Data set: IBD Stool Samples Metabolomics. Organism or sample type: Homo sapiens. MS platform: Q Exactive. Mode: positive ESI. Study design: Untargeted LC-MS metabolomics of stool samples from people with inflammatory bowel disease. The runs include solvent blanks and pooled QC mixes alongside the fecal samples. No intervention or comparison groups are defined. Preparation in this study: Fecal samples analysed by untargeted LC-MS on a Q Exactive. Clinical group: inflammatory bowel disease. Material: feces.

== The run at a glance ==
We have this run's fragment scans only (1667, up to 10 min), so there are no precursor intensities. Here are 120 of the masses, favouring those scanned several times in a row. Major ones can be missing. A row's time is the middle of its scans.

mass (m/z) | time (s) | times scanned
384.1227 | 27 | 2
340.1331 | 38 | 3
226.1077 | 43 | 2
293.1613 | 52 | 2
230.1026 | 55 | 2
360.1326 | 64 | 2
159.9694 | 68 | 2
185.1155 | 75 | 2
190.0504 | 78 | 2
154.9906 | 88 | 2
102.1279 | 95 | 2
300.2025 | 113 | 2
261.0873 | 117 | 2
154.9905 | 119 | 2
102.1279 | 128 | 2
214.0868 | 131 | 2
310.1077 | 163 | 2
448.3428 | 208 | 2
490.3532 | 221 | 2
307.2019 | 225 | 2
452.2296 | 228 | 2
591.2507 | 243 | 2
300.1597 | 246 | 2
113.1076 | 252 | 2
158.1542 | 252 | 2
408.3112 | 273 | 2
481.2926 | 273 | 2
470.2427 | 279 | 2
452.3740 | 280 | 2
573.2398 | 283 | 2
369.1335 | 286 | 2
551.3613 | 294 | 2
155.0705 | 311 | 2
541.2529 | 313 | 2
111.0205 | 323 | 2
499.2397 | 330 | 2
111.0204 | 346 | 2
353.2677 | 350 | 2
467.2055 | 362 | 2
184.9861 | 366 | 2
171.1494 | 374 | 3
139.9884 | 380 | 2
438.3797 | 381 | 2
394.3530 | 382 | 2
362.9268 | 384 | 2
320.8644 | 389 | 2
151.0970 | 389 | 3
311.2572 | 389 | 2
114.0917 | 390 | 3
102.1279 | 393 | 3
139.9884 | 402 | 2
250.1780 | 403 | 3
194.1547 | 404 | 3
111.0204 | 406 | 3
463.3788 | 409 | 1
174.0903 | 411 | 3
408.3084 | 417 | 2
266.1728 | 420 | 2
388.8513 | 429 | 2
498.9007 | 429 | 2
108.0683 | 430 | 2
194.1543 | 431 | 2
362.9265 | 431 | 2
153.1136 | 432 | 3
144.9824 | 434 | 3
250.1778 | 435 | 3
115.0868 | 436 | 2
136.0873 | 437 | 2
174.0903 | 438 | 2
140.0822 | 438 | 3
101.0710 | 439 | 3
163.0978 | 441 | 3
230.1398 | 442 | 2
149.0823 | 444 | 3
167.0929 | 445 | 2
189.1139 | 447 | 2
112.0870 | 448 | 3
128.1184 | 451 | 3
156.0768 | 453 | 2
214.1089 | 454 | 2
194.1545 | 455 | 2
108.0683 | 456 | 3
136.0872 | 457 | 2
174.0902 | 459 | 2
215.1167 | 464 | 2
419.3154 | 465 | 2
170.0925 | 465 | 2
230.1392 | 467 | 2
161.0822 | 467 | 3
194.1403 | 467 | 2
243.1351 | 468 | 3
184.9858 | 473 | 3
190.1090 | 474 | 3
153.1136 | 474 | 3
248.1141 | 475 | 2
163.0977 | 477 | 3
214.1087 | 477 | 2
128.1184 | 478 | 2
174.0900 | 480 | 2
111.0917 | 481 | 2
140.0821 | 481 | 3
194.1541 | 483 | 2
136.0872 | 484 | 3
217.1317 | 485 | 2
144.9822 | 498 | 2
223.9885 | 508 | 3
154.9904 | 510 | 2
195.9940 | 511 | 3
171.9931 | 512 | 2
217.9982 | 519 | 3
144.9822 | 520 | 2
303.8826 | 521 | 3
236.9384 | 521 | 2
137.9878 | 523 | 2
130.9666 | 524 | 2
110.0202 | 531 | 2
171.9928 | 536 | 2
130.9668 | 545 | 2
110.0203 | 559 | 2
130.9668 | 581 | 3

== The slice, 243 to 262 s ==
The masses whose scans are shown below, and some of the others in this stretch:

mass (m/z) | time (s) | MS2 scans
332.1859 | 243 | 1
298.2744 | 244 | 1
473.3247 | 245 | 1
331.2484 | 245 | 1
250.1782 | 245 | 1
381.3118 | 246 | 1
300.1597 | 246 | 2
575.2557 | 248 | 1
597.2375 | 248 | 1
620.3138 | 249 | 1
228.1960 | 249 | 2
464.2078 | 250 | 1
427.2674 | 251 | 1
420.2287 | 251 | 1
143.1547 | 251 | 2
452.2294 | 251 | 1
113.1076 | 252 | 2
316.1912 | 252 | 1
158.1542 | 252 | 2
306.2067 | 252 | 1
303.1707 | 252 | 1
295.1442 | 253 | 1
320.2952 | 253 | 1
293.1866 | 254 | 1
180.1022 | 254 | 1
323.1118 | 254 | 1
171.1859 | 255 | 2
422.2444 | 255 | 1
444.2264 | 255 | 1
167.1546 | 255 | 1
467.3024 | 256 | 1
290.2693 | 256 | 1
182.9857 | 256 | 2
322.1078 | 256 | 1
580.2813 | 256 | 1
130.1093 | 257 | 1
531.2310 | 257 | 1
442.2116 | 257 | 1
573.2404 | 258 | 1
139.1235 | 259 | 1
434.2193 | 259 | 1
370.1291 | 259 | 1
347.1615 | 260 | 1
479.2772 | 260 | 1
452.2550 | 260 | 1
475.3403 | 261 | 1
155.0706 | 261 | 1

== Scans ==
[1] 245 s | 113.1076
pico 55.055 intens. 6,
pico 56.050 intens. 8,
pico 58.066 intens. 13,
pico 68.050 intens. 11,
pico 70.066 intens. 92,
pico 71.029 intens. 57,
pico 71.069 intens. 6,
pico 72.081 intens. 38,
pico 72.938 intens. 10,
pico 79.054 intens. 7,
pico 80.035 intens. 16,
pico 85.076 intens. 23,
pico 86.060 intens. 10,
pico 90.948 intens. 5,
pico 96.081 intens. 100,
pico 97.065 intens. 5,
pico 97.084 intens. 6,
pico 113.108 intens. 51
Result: The ion is C6H13N2+. Confidence 1.00.
Peak assignments: 55.055 C4H7+ (C2H6N2 lost); 56.050 C3H6N+ (C3H7N lost); 58.066 C3H8N+ (C3H5N lost); 68.050 C4H6N+ (C2H7N lost); 70.066 C4H8N+ (C2H5N lost); 72.081 C4H10N+ (C2H3N lost); 85.076 C4H9N2+ (C2H4 lost); 96.081 C6H10N+ (NH3 lost); 113.108 precursor

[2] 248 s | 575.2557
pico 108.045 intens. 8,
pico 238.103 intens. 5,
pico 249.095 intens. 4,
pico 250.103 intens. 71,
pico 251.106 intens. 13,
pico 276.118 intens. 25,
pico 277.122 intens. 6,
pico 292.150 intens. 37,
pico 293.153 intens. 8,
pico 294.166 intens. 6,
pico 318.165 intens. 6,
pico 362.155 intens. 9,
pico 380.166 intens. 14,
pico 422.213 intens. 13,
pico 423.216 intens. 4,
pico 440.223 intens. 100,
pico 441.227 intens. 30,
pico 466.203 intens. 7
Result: Formula C33H35FN2O6, ion [M+H]+. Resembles para-Hydroxyatorvastatin (CC(C)c1c(C(=O)Nc2ccc(O)cc2)c(-c2ccccc2)c(-c2ccc(F)cc2)n1CCC(O)CC(O)CC(=O)O) but not peak for peak; possibly an isomer. Ambiguous: ortho-Hydroxyatorvastatin (CC(C)c1c(C(=O)Nc2ccccc2O)c(-c2ccccc2)c(-c2ccc(F)cc2)n1CCC(O)CC(O)CC(=O)O) fits too.
Peak assignments: 108.045 C6H6NO+; 238.103 C16H13FN+; 250.103 C17H13FN+; 276.118 C19H15FN+; 292.150 C20H19FN+; 294.166 C20H21FN+; 318.165 C22H21FN+

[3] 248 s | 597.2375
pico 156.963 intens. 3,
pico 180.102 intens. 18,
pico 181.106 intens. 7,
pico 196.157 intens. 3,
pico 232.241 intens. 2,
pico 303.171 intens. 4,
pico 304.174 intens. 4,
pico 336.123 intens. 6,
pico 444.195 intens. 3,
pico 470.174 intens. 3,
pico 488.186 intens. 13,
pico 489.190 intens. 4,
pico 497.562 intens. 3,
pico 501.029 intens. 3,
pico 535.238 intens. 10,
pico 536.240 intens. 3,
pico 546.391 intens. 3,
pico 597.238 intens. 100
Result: Elutes with scan 2, and the two masses fit one molecule, C33H35FN2O6, as [M+H]+ there and [M+Na]+ here. [M+Na]+ of C33H35FN2O6; a weak lead is para-Hydroxyatorvastatin, CC(C)c1c(C(=O)Nc2ccc(O)cc2)c(-c2ccccc2)c(-c2ccc(F)cc2)n1CCC(O)CC(O)CC(=O)O or something close to it. Confidence 0.51.
Peak assignments: 180.102 C10H14NO2+; 535.238 C32H33FN2NaO3+ (CH2O3 lost); 597.238 precursor

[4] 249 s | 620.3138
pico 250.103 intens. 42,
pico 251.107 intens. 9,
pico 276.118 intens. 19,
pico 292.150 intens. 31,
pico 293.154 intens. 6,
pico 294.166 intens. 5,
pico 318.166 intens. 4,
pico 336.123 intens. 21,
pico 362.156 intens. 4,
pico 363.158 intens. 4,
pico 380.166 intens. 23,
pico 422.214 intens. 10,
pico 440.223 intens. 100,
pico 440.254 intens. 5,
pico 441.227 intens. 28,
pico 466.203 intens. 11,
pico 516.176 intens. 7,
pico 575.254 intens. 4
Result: C35H43FN3O6+; most likely C35H39FN2O6 as [M+NH4]+. No structure assigned. Confidence 0.91. Class: Pyrroles.
Peak assignments: 250.103 C17H13FN+; 276.118 C19H15FN+; 336.123 C20H18NO4+; 362.156 C23H21FNO2+; 440.254 C25H34N3O4+; 466.203 C27H29FNO5+; 575.254 C33H36FN2O6+ (C2H7N lost)
Chance of each structure for C35H39FN2O6 [M+NH4]+: CC(C)c1c(C(=O)Nc2ccc(CCO)cc2)c(-c2ccccc2)c(-c2ccc(F)cc2)n1CCC(O)CC(O)CC(=O)O, p=0.29; CCOc1ccc(NC(=O)c2c(-c3ccccc3)c(-c3ccc(F)cc3)n(CCC(O)CC(O)CC(=O)O)c2C(C)C)cc1, p=0.22; CC(C)c1c(C(=O)Nc2ccc(C(C)O)cc2)c(-c2ccccc2)c(-c2ccc(F)cc2)n1CCC(O)CC(O)CC(=O)O, p=0.10; something else, p=0.39

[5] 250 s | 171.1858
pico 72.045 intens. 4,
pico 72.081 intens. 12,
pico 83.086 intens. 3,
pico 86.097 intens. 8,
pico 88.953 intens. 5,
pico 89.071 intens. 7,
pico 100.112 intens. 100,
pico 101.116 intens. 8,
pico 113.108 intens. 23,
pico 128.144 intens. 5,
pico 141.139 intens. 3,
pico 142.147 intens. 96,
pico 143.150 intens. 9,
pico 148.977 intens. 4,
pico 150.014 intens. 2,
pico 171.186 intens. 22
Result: C10H23N2+; most likely C10H22N2 as [M+H]+. No structure assigned. Confidence 0.89.
Peak assignments: 72.081 C4H10N+ (C6H13N lost); 86.097 C5H12N+ (C5H11N lost); 100.112 C6H14N+ (C4H9N lost); 113.108 C6H13N2+ (C4H10 lost); 128.144 C8H18N+ (C2H5N lost); 171.186 precursor
Chance of each structure for C10H22N2 [M+H]+: N,N,N',N'-tetraethylethene-1,2-diamine, CCN(C=CN(CC)CC)CC, p=0.17; something else, p=0.83

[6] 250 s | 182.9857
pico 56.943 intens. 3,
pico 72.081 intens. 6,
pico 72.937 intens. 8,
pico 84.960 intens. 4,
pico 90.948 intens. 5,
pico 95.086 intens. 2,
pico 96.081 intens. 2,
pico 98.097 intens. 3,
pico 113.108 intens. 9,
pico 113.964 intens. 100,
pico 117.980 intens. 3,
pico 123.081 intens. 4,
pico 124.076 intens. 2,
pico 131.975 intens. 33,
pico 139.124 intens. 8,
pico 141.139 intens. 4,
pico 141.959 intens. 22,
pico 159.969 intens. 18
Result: Reads as inorganic or metal-containing ion. Confidence 0.80.

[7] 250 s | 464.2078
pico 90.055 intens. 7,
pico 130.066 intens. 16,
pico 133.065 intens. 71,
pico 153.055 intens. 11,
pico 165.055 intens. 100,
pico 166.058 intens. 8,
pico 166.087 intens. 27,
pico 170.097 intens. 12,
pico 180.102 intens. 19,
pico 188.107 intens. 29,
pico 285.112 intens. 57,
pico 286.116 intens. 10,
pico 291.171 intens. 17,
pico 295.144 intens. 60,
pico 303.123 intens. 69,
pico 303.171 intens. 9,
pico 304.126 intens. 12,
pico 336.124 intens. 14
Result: Best ion formula, uncertain: C27H30NO6+. Confidence 0.67.
Peak assignments: 90.055 C3H8NO2+; 130.066 C9H8N+; 133.065 C9H9O+; 153.055 C8H9O3+; 165.055 C9H9O3+; 166.087 C9H12NO2+; 170.097 C12H12N+; 180.102 C10H14NO2+; 188.107 C12H14NO+; 285.112 C17H17O4+; 303.123 C17H19O5+; 336.124 C20H18NO4+

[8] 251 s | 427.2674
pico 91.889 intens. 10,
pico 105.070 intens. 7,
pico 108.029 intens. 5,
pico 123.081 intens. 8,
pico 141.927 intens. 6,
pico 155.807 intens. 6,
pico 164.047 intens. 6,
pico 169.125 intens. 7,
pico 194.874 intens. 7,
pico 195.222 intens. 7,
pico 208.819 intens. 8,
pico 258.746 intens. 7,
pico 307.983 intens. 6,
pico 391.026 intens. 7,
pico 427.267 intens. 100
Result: The ion is C21H40NaO7+. This ion alone may not settle the call.

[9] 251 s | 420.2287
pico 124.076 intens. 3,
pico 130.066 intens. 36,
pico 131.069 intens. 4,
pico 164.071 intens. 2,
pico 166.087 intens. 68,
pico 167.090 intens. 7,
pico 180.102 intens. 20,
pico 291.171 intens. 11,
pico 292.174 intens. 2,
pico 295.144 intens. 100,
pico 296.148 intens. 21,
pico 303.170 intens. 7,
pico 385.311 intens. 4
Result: Best ion formula, uncertain: C25H30N3O3+. Confidence 0.61.
Peak assignments: 130.066 C9H8N+; 166.087 C9H12NO2+; 180.102 C10H14NO2+; 291.171 C16H23N2O3+; 295.144 C18H19N2O2+; 303.170 C17H23N2O3+

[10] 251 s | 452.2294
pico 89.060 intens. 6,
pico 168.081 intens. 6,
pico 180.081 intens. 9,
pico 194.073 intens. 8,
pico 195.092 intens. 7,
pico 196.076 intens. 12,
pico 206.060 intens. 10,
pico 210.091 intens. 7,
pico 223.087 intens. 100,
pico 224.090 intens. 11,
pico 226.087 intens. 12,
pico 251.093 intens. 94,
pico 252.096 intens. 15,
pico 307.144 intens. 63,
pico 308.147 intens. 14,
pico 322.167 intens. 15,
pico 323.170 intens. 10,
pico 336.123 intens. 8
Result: C24H30N5O4+; most likely C24H29N5O4 as [M+H]+. No structure assigned. Confidence 0.96. Class: Carboxylic acids and derivatives.
Peak assignments: 168.081 C12H10N+; 180.081 C13H10N+; 195.092 C13H11N2+; 196.076 C13H10NO+; 206.060 C14H8NO+; 210.091 C14H12NO+; 223.087 C14H11N2O+; 226.087 C14H12NO2+; 251.093 C14H11N4O+; 307.144 C19H19N2O2+; 322.167 C18H20N5O+; 336.123 C20H18NO4+
Chance of each structure for C24H29N5O4 [M+H]+: CCCCC(=O)N(Cc1ccc(-c2ccccc2-c2nn[nH]n2)c(O)c1)C(C(=O)O)C(C)C (in silico), p=0.09; Valeryl-4-hydroxyvalsartan, CC(O)CCC(=O)N(Cc1ccc(-c2ccccc2-c2nn[nH]n2)cc1)C(C(=O)O)C(C)C, p=0.04; something else, p=0.87

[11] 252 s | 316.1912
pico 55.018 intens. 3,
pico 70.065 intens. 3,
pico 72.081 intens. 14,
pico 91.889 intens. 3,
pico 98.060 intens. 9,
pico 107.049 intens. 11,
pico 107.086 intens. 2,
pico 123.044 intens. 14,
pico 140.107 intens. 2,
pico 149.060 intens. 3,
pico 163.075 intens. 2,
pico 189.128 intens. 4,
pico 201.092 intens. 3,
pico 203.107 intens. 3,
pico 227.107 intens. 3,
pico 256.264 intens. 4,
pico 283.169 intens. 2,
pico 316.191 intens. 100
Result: C19H26NO3+; most likely C19H25NO3 as [M+H]+. No structure assigned. Confidence 0.74.
Peak assignments: 55.018 C3H3O+; 70.065 C4H8N+; 72.081 C4H10N+; 98.060 C5H8NO+; 107.049 C7H7O+; 107.086 C8H11+; 123.044 C7H7O2+; 140.107 C8H14NO+; 149.060 C9H9O2+; 163.075 C10H11O2+; 189.128 C13H17O+; 201.092 C13H13O2+; 203.107 C13H15O2+; 227.107 C15H15O2+ (C4H11NO lost); 316.191 precursor

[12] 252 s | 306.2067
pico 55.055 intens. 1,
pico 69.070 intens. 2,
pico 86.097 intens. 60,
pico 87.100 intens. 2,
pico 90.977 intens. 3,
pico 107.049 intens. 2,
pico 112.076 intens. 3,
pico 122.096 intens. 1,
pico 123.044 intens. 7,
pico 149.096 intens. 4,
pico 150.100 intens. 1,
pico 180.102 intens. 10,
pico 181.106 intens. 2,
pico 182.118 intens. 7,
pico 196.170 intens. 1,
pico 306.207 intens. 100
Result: C18H28NO3+; most likely C18H27NO3 as [M+H]+. No structure assigned. Confidence 0.94. Class: Piperidines.
Peak assignments: 86.097 C5H12N+; 112.076 C6H10NO+; 123.044 C7H7O2+; 149.096 C10H13O+; 180.102 C10H14NO2+; 182.118 C10H16NO2+; 306.207 precursor
Chance of each structure for C18H27NO3 [M+H]+: O=C(CCCCCCc1ccc(O)c(O)c1)N1CCCCC1 (in silico), p=0.23; something else, p=0.77

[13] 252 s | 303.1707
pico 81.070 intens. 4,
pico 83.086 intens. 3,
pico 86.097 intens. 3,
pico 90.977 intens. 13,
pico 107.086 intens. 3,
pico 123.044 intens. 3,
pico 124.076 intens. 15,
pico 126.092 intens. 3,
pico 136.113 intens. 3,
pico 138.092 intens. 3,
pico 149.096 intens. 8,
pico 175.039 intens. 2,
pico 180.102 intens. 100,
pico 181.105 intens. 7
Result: Best ion formula, uncertain: C17H23N2O3+. Confidence 0.53.
Peak assignments: 81.070 C6H9+; 124.076 C7H10NO+; 149.096 C10H13O+; 180.102 C10H14NO2+

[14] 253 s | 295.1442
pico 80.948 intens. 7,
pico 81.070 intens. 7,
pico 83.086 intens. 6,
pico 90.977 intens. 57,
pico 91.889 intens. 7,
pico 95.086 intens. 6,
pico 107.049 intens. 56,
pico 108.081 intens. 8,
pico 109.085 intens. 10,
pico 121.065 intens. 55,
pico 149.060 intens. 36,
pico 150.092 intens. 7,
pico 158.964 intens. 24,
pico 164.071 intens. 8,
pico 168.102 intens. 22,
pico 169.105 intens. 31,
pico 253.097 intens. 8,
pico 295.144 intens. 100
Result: Precursor loses C3H6 to 253.097. Small ions: 150.092 C9H12NO+, 121.065 C8H9O+, 108.081 C7H10N+, 107.049 C7H7O+, 95.086 C7H11+, 83.086 C6H11+, 81.070 C6H9+.

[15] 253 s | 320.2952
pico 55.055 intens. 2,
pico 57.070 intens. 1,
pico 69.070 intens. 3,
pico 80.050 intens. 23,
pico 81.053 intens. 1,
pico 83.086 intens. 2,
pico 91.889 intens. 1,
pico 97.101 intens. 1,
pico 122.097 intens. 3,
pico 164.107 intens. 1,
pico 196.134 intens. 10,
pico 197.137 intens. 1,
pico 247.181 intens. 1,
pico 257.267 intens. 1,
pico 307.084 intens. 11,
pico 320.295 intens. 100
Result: [M]+ of C21H38NO; a weak lead is 16-pyridin-1-ium-1-ylhexadecan-1-ol, OCCCCCCCCCCCCCCCC[n+]1ccccc1 or something close to it. Confidence 0.51. Class: Pyridines and derivatives.
Peak assignments: 55.055 C4H7+; 69.070 C5H9+; 80.050 C5H6N+; 83.086 C6H11+; 122.097 C8H12N+; 320.295 precursor

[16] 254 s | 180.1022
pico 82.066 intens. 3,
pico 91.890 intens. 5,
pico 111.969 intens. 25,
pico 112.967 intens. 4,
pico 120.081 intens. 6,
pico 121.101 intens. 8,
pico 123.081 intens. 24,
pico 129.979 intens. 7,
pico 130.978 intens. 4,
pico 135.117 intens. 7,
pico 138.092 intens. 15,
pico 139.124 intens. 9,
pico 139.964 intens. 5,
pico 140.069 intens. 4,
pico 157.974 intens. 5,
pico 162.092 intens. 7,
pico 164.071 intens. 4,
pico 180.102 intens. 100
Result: The ion is C10H14NO2+.

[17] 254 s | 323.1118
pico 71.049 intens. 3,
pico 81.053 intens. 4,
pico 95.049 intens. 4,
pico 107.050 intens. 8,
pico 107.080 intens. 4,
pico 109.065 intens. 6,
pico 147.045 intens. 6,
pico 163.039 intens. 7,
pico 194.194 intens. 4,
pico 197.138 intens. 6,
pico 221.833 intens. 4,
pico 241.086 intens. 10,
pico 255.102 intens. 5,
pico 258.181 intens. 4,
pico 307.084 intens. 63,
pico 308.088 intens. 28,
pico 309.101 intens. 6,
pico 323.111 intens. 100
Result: Best ion formula, uncertain: C19H16NO4+. The selected precursor is its M+1 isotope peak. Confidence 0.78.

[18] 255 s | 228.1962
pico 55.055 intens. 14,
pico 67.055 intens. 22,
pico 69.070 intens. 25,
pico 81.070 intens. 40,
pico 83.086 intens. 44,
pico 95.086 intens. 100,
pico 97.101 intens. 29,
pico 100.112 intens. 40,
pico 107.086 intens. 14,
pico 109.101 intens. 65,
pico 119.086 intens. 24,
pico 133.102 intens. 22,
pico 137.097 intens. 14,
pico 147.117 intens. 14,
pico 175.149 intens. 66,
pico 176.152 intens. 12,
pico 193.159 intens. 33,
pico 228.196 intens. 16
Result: The ion is C13H26NO2+. Confidence 1.00. Class: Fatty Acyls.
Peak assignments: 55.055 C4H7+; 67.055 C5H7+; 69.070 C5H9+; 81.070 C6H9+; 83.086 C6H11+; 95.086 C7H11+; 97.101 C7H13+; 100.112 C6H14N+; 107.086 C8H11+; 109.101 C8H13+; 119.086 C9H11+; 133.102 C10H13+; 147.117 C11H15+; 175.149 C13H19+ (2 H2O + NH3 lost); 193.159 C13H21O+ (H2O + NH3 lost); 228.196 precursor

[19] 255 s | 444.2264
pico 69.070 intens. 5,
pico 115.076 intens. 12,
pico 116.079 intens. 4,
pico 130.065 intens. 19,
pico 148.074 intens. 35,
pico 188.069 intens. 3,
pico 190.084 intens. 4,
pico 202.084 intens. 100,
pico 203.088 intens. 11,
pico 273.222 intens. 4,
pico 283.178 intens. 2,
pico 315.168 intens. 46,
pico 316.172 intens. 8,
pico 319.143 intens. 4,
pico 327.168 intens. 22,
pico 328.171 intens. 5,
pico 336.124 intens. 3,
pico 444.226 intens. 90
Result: Best ion formula, uncertain: C25H31N3NaO3+. This scan alone may not settle the call. Confidence 0.86.
Peak assignments: 69.070 C5H9+; 115.076 C6H11O2+; 130.065 C9H8N+; 148.074 C7H11NNaO+; 202.084 C10H13NNaO2+; 273.222 C19H29O+; 315.168 C16H24N2NaO3+; 327.168 C17H24N2NaO3+; 444.226 precursor

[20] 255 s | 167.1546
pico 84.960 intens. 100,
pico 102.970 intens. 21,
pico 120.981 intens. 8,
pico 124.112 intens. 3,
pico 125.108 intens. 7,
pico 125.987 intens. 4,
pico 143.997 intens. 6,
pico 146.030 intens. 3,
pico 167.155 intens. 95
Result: Best ion formula, uncertain: C10H19N2+. The call may need more than this one scan. Much of the strong signal is not assigned to this ion.

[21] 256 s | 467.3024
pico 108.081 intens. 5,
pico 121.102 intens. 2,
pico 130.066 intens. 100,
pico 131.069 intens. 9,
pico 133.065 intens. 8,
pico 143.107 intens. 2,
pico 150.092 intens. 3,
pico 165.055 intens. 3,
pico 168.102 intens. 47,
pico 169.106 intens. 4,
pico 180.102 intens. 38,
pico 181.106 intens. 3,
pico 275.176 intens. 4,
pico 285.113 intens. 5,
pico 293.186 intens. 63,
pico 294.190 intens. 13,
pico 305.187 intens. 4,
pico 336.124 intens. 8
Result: Small ions: 130.066 C9H8N+. Candidate ion formulas, none certain: C27H39N4O3+ 0.39.

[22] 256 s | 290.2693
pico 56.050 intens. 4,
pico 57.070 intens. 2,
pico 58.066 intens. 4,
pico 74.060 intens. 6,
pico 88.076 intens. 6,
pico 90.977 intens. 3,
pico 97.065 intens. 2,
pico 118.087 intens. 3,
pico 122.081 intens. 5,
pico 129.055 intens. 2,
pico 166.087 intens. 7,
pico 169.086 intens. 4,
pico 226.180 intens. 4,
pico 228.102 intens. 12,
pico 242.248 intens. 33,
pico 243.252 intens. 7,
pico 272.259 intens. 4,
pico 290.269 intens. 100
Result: Best ion formula, uncertain: C16H36NO3+. Confidence 0.82.
Peak assignments: 56.050 C3H6N+; 57.070 C4H9+; 58.066 C3H8N+; 74.060 C3H8NO+; 88.076 C4H10NO+; 97.065 C6H9O+; 118.087 C5H12NO2+; 122.081 C4H12NO3+; 242.248 C15H32NO+ (CH4O2 lost); 272.259 C16H34NO2+ (H2O lost); 290.269 precursor

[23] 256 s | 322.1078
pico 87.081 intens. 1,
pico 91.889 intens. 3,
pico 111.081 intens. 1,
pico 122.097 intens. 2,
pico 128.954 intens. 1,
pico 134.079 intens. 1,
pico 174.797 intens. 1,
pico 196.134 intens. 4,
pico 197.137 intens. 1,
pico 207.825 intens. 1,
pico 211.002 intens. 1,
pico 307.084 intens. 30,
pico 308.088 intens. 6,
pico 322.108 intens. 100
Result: The ion is C19H16NO4+. Confidence 0.95.
Peak assignments: 307.084 C18H13NO4+•; 322.108 precursor
Chance of each structure: Cepharadione B, COc1cc2c3c(cc4ccccc4c3c1OC)N(C)C(=O)C2=O as [M+H]+, p=0.17; COc1cc2c(cc1O)-c1cc3ccc4c(c3c[n+]1CC2)OCO4 as [M]+, p=0.06; something else, p=0.77

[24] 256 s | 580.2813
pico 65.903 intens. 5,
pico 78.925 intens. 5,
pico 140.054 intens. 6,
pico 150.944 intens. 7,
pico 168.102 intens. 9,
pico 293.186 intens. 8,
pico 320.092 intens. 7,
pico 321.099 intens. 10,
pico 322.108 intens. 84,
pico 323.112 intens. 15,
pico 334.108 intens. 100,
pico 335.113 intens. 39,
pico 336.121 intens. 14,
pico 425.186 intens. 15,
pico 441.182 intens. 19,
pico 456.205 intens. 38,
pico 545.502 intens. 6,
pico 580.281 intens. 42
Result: The ion is C35H38N3O5+. Confidence 0.94.
Peak assignments: 168.102 C9H14NO2+; 293.186 C16H25N2O3+; 320.092 C19H14NO4+; 321.099 C19H15NO4+•; 322.108 C19H16NO4+; 334.108 C20H16NO4+; 425.186 C27H25N2O3+; 441.182 C27H25N2O4+; 456.205 C28H28N2O4+•; 580.281 precursor

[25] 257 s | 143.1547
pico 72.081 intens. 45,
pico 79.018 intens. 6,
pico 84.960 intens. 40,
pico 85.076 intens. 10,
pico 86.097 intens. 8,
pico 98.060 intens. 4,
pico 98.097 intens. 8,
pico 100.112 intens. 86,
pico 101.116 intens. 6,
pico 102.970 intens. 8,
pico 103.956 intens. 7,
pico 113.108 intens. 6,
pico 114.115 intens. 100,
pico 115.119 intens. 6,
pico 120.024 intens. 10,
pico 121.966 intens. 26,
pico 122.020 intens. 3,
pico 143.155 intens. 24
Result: C8H19N2+; most likely C8H18N2 as [M+H]+. No structure assigned. Confidence 0.74.
Peak assignments: 72.081 C4H10N+ (C4H9N lost); 85.076 C4H9N2+ (C4H10 lost); 86.097 C5H12N+ (C3H7N lost); 98.097 C6H12N+ (C2H7N lost); 100.112 C6H14N+ (C2H5N lost); 113.108 C6H13N2+ (C2H6 lost); 143.155 precursor

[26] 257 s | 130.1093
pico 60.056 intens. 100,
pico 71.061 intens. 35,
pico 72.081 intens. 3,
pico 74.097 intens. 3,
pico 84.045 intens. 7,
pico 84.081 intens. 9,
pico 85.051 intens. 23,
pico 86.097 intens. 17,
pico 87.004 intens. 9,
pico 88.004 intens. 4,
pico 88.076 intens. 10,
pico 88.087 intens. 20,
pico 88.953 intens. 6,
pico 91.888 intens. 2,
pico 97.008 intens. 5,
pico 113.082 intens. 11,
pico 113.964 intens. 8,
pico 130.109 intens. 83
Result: C4H12N5+; most likely C4H11N5 as [M+H]+. No structure assigned. Confidence 0.99. Class: Organonitrogen compounds.
Peak assignments: 71.061 C3H7N2+ (CH5N3 lost); 88.087 C3H10N3+ (CH2N2 lost); 113.082 C4H9N4+ (NH3 lost); 130.109 precursor

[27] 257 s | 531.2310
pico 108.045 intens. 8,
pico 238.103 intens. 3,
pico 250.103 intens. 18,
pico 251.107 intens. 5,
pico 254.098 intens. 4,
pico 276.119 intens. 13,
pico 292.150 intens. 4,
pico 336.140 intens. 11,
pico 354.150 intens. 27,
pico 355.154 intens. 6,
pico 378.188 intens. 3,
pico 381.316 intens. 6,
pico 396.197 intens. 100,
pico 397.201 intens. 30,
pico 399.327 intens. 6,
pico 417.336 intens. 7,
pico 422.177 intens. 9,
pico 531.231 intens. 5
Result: Best ion formula, uncertain: C31H32FN2O5+. Confidence 0.58.
Peak assignments: 108.045 C6H6NO+; 250.103 C17H13FN+; 276.119 C19H15FN+; 292.150 C20H19FN+; 531.231 precursor

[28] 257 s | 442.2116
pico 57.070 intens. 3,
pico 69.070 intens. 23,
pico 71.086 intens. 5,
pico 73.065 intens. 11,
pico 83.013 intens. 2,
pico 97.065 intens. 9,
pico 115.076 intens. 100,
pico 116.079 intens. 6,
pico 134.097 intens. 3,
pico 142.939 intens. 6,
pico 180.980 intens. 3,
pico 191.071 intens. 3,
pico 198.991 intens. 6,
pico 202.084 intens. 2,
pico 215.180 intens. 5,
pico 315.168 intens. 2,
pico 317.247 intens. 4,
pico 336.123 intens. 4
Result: C18H36NO9S+; most likely C18H32O9S as [M+NH4]+. No structure assigned. Confidence 0.91.
Peak assignments: 69.070 C5H9+; 71.086 C5H11+; 73.065 C4H9O+; 97.065 C6H9O+; 115.076 C6H11O2+; 198.991 C4H7O7S+; 215.180 C16H23+

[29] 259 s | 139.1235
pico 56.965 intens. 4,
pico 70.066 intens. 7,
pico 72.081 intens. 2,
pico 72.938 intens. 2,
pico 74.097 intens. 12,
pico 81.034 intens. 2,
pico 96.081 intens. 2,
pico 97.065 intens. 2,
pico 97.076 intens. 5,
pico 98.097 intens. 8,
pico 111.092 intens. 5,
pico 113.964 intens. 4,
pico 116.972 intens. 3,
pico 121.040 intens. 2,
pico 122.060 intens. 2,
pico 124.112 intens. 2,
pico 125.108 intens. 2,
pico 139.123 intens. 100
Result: Best ion formula, uncertain: C8H15N2+. The call may need more than this one scan. Confidence 0.73.
Peak assignments: 70.066 C4H8N+ (C4H7N lost); 72.081 C4H10N+ (C4H5N lost); 74.097 C4H12N+ (C4H3N lost); 96.081 C6H10N+ (C2H5N lost); 97.076 C5H9N2+ (C3H6 lost); 98.097 C6H12N+ (C2H3N lost); 111.092 C6H11N2+ (C2H4 lost); 125.108 C7H13N2+ (CH2 lost); 139.123 precursor

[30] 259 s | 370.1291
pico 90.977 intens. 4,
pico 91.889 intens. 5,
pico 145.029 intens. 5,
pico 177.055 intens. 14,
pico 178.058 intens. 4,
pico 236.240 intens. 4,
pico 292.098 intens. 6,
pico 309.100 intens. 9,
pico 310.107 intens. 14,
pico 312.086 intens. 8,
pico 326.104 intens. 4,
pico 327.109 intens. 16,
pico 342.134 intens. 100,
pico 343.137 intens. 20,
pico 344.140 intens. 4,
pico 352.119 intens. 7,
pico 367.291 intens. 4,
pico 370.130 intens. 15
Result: C20H20NO6+; most likely C20H19NO6 as [M+H]+. No structure assigned. Confidence 0.95.
Peak assignments: 145.029 C9H5O2+; 177.055 C10H9O3+; 292.098 C18H14NO3+ (C2H6O3 lost); 310.107 C18H16NO4+ (C2H4O2 lost); 312.086 C17H14NO5+ (C3H6O lost); 342.134 C19H20NO5+ (CO lost); 352.119 C20H18NO5+ (H2O lost); 370.130 precursor
Chance of each structure for C20H19NO6 [M+H]+: COc1ccc(C=C2c3cc4c(cc3CCN2C=O)OCO4)c(O)c1OC, p=0.08; COc1c(O)ccc(-c2ccc3cc(O)c(O)cc3c2N(C)C=O)c1OC (in silico), p=0.04; something else, p=0.88

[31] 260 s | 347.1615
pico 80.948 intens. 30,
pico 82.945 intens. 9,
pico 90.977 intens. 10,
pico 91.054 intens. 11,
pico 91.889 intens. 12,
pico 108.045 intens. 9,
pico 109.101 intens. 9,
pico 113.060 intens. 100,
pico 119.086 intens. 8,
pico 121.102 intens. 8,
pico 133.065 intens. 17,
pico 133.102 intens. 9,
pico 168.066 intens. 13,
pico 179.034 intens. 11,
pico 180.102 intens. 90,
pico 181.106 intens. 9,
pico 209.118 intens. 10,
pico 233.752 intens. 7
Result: Small ions: 168.066 C8H10NO3+, 133.102 C10H13+, 121.102 C9H13+, 119.086 C9H11+, 113.060 C6H9O2+, 109.101 C8H13+, 108.045 C6H6NO+, 91.054 C7H7+.

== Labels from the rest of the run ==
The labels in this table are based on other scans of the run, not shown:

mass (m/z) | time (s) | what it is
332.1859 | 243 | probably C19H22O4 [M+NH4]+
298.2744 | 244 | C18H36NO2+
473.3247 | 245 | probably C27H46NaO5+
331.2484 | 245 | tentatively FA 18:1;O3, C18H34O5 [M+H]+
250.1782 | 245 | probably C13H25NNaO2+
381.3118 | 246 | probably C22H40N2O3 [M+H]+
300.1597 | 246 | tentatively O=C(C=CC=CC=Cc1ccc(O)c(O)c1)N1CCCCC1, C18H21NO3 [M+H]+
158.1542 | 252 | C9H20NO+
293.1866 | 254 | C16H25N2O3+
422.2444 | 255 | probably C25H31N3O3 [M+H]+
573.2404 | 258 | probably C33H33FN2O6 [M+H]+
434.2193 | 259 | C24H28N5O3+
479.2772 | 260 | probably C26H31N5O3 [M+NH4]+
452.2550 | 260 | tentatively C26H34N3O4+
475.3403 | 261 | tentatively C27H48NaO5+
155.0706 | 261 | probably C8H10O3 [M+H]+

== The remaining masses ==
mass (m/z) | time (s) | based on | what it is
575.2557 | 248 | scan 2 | tentatively para-Hydroxyatorvastatin or an isomer, C33H35FN2O6 [M+H]+
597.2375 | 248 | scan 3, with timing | probably [M+Na]+ of the molecule that gives 575.2557 (tentatively para-Hydroxyatorvastatin or an isomer)
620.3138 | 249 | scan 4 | probably C35H39FN2O6 [M+NH4]+
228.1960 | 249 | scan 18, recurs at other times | C13H26NO2+ (perhaps background, or a peak's tail)
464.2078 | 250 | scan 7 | tentatively C27H30NO6+
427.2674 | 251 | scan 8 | probably C21H40NaO7+
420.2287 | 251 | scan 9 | tentatively C25H30N3O3+
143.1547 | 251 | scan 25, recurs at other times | probably C8H18N2 [M+H]+ (perhaps background, or a peak's tail)
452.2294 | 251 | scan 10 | probably C24H29N5O4 [M+H]+
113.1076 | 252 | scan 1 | C6H13N2+
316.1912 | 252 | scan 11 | probably C19H25NO3 [M+H]+
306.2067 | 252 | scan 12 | probably C18H27NO3 [M+H]+
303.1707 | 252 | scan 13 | tentatively C17H23N2O3+
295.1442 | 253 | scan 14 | unassigned
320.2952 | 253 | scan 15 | tentatively 16-pyridin-1-ium-1-ylhexadecan-1-ol or an isomer, C21H38NO [M]+, usually a lab contaminant
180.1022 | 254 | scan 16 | probably C10H14NO2+
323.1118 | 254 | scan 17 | perhaps an isotope peak of C19H16NO4+
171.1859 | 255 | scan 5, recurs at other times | probably C10H22N2 [M+H]+ (perhaps background, or a peak's tail)
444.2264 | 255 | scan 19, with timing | probably [M+Na]+ of the molecule that gives 422.2444 (C25H31N3O3)
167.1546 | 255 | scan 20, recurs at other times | tentatively C10H19N2+ (the spectrum may be mixed) (perhaps background, or a peak's tail)
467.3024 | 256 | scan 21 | unassigned
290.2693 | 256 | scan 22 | tentatively C16H36NO3+
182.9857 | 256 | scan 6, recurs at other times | probably an inorganic or metal-containing ion (perhaps background, or a peak's tail)
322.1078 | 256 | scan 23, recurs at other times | C19H16NO4+ (perhaps background, or a peak's tail)
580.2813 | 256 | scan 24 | C35H38N3O5+
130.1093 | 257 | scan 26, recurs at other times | probably C4H11N5 [M+H]+ (perhaps background, or a peak's tail)
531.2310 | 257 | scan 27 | tentatively C31H32FN2O5+
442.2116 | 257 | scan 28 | probably C18H32O9S [M+NH4]+
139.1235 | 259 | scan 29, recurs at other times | tentatively C8H15N2+ (perhaps background, or a peak's tail)
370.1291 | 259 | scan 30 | probably C20H19NO6 [M+H]+
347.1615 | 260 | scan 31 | unassigned

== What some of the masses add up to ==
- At 248 s, 2 masses probably come from one molecule, tentatively para-Hydroxyatorvastatin or an isomer (C33H35FN2O6): 575.2557 [M+H]+ and 597.2375 [M+Na]+.
- At 255 s, 2 masses probably come from one molecule, C25H31N3O3: 422.2444 [M+H]+ and 444.2264 [M+Na]+.